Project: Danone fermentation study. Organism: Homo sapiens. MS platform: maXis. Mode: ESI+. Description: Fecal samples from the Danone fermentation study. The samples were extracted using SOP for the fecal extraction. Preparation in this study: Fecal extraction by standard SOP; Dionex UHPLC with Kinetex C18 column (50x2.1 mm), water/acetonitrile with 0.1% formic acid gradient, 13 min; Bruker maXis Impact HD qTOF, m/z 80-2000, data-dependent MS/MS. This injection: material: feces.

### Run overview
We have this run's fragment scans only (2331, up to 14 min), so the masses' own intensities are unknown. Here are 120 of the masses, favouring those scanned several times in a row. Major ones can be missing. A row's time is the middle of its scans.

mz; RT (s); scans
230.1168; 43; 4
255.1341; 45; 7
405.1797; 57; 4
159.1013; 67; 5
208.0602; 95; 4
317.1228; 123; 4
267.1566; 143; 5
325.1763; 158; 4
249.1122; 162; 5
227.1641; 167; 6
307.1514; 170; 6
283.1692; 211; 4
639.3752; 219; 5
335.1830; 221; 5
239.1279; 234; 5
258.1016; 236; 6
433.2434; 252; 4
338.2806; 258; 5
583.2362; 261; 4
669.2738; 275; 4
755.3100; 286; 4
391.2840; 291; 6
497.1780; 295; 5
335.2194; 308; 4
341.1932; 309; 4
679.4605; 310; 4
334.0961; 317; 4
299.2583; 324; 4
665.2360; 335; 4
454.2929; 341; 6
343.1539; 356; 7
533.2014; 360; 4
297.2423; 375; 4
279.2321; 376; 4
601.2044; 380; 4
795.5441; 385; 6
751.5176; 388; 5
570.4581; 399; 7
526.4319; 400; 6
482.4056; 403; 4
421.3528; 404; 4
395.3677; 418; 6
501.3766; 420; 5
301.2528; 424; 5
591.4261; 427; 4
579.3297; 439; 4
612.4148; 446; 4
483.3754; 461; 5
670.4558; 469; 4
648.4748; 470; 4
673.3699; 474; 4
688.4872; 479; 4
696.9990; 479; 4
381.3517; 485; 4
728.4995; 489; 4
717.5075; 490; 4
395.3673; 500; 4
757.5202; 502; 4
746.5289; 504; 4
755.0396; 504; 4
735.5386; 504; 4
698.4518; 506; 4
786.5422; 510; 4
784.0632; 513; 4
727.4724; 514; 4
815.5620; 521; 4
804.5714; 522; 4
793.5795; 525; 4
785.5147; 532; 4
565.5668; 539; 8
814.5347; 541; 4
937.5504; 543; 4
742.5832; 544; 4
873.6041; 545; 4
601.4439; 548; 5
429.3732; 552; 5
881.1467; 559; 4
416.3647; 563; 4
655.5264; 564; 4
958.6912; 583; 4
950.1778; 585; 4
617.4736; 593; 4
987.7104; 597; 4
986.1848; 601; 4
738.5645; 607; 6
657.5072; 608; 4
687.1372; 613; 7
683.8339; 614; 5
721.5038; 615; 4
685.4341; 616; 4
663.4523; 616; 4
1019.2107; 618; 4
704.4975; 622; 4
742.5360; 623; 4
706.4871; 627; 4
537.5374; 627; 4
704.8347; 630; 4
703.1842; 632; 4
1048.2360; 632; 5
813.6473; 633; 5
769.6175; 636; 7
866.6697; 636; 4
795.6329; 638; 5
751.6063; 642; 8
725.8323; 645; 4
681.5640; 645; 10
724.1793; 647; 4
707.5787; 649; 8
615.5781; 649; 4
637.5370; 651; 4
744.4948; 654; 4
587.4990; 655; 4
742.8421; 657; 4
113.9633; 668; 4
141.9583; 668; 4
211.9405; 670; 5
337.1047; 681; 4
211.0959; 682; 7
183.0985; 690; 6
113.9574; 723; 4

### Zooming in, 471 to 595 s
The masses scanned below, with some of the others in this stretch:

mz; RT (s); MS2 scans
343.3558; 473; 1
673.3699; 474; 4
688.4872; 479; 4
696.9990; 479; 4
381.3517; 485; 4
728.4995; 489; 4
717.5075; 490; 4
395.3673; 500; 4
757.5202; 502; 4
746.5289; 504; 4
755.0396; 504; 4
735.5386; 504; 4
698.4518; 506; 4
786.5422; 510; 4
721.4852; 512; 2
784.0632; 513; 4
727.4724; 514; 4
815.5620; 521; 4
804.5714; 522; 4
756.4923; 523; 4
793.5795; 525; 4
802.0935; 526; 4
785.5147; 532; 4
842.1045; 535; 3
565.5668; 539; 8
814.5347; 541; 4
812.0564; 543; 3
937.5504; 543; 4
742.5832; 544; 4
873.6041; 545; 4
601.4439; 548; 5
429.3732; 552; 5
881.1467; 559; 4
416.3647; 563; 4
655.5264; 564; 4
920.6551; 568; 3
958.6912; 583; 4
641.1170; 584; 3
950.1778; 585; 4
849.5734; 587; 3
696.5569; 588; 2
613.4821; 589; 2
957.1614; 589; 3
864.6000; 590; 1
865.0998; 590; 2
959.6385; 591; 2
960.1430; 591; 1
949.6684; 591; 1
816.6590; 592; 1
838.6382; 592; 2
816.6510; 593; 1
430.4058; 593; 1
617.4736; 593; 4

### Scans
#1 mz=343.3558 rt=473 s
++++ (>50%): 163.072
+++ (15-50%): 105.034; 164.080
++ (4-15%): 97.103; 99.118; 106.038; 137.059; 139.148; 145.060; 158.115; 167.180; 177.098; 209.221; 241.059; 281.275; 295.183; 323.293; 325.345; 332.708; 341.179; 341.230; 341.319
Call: Fragments with one fitting formula: 139.148 C10H19+.

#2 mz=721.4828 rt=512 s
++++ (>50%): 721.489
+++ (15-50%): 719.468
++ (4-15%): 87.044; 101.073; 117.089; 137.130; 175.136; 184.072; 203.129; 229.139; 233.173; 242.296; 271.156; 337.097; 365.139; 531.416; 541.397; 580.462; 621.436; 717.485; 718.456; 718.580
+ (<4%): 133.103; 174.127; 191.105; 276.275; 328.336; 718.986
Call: Losses from the precursor: C2H8NO4P to 580.462. Fragments with one fitting formula: 174.127 C12H16N+, 87.044 C4H7O2+.

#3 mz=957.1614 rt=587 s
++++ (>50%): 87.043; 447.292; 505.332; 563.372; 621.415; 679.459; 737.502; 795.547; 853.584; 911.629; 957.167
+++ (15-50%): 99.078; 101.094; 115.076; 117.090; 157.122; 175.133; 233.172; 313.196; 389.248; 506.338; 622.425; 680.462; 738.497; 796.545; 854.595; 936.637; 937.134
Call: Fragments with one fitting formula: 115.076 C6H11O2+, 87.043 C4H7O2+.

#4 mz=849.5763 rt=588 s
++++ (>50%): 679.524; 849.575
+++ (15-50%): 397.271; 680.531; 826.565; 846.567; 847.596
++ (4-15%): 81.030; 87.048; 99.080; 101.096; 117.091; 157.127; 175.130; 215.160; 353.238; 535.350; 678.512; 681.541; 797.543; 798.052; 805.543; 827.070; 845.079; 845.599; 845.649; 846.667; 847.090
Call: Fragments with one fitting formula: 117.091 C6H13O2+, 99.080 C6H11O+.

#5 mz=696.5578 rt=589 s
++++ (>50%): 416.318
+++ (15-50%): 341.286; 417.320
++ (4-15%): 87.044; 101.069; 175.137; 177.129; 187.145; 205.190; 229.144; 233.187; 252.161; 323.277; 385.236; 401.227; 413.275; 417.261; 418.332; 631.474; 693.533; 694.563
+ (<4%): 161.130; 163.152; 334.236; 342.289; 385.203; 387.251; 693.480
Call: Tentative composition C44H74NO5+. This scan alone may not settle the call.

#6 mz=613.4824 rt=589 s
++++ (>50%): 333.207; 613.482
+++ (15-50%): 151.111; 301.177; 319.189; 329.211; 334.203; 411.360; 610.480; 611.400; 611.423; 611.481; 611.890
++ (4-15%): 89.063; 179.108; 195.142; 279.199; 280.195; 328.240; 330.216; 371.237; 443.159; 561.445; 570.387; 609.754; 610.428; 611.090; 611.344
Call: Tentative composition C39H65O5+.

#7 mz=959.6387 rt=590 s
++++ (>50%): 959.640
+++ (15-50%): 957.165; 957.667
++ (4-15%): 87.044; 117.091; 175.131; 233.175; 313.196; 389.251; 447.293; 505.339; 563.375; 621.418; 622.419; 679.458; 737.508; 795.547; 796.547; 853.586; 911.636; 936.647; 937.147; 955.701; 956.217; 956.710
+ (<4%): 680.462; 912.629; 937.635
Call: Losses from the precursor: CH4S to 911.636. Fragments with one fitting formula: 117.091 C6H13O2+, 87.044 C4H7O2+.

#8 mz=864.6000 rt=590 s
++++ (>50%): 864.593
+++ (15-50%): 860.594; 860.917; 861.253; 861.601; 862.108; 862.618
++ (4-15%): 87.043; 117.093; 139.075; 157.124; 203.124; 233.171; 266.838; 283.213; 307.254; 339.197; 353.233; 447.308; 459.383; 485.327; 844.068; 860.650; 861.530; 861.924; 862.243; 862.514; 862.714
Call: Fragments with one fitting formula: 139.075 C8H11O2+, 87.043 C4H7O2+.

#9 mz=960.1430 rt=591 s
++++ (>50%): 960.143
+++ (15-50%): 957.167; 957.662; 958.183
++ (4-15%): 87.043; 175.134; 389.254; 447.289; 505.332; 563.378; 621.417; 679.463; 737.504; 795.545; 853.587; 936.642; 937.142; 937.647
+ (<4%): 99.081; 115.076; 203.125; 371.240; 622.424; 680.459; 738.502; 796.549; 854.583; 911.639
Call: Fragments with one fitting formula: 115.076 C6H11O2+, 99.081 C6H11O+.

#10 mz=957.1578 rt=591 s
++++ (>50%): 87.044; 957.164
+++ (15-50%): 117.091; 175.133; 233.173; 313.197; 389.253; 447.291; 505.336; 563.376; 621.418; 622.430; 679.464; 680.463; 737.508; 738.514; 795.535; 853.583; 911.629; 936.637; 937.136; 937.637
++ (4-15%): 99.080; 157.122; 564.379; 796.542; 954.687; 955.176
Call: Fragments with one fitting formula: 117.091 C6H13O2+, 99.080 C6H11O+, 87.044 C4H7O2+.

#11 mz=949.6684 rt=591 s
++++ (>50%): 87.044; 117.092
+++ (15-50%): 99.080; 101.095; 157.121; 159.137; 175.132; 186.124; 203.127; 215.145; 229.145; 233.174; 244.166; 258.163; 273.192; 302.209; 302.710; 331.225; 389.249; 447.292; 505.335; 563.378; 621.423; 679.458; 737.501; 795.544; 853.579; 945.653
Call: Fragments with one fitting formula: 99.080 C6H11O+, 87.044 C4H7O2+.

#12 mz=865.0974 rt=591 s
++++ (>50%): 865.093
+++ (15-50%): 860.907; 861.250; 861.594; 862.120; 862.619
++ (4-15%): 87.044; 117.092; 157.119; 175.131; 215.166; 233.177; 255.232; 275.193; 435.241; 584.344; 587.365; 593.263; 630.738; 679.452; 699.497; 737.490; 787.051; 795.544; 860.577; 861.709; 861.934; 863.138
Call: Losses from the precursor: C6H6 to 787.051. Fragments with one fitting formula: 87.044 C4H7O2+.

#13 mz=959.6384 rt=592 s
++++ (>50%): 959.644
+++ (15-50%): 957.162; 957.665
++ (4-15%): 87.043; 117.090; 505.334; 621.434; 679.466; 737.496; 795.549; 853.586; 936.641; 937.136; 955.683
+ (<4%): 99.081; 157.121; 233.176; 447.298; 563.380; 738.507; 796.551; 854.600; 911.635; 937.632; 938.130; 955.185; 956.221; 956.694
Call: Losses from the precursor: CH4S to 911.635. Fragments with one fitting formula: 99.081 C6H11O+.

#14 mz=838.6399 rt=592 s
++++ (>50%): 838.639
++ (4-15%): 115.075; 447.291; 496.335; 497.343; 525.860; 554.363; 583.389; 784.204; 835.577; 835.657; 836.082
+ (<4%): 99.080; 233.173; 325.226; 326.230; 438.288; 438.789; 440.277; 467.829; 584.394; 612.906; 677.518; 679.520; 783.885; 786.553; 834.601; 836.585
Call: Tentative composition C46H89NNaO10+. This ion alone may not settle the call.

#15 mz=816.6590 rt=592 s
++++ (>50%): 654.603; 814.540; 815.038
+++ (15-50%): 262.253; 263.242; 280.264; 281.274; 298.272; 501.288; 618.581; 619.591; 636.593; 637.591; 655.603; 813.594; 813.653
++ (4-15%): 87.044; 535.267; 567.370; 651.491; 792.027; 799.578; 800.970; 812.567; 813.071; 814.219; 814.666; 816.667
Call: Likely formula C46H89NO10 ([M+H]+, ion C46H90NO10+).

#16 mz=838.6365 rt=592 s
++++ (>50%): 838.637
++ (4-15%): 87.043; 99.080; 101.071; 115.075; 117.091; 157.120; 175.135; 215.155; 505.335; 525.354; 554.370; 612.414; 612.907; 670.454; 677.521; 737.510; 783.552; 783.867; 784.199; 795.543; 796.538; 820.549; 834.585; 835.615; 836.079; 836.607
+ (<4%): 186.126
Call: Appears at about the same time as scan 15, and the two masses fit one molecule, C46H89NO10, as [M+H]+ there and [M+Na]+ here. So this ion is probably C46H89NNaO10+.

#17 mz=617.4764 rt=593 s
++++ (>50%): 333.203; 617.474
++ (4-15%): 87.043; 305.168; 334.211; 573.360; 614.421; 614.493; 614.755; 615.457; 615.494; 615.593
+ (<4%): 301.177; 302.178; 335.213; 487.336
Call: Tentative composition C38H65O6+. This scan alone may not settle the call.

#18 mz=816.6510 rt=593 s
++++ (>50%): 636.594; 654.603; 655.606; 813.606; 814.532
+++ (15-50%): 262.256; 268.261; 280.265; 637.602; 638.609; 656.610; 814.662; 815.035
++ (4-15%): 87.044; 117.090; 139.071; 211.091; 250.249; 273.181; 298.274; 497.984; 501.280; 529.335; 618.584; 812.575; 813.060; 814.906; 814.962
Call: Tentative composition C46H90NO10+. This scan alone may not settle the call.

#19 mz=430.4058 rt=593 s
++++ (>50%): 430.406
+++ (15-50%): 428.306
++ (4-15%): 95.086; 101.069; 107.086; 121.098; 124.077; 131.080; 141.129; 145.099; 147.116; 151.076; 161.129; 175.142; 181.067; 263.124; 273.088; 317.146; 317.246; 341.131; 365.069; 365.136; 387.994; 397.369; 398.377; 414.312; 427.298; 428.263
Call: Tentative composition C29H52NO+. This scan alone may not settle the call.

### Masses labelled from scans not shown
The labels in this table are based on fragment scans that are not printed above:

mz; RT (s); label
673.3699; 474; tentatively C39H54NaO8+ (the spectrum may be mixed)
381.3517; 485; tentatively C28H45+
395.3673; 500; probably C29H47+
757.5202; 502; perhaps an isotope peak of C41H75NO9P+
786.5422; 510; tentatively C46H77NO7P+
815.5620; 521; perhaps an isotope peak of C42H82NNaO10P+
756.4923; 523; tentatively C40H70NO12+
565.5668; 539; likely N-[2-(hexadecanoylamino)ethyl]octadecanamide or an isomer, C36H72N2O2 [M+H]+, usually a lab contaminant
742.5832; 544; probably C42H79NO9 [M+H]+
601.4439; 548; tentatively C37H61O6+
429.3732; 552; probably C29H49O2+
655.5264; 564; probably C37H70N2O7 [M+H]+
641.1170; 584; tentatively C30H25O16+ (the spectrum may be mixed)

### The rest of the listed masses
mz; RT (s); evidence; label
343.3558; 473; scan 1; unknown
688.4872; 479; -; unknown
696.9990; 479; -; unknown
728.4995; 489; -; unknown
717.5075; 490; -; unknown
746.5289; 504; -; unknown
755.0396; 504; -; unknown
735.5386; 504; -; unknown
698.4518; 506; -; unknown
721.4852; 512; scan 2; unknown
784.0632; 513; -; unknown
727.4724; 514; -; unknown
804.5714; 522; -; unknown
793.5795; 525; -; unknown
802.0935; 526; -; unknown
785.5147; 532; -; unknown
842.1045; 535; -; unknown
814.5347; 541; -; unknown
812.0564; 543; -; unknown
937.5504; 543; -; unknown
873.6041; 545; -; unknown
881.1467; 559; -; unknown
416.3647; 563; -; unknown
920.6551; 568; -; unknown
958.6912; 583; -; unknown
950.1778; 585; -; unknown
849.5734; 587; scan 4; unknown
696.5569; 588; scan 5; tentatively C44H74NO5+
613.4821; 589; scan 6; tentatively C39H65O5+
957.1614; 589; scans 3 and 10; unknown
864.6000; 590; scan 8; unknown
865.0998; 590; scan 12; unknown
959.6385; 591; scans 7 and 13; unknown
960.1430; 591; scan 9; unknown
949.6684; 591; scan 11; unknown
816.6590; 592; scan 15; probably C46H89NO10 [M+H]+
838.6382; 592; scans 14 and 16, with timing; probably [M+Na]+ of the molecule that gives 816.6590 (C46H89NO10)
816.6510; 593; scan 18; tentatively C46H90NO10+
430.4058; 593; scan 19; tentatively C29H52NO+
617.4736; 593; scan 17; tentatively C38H65O6+

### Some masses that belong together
- At 592 s, 2 masses probably come from one molecule, C46H89NO10: 816.6590 [M+H]+ and 838.6382 [M+Na]+.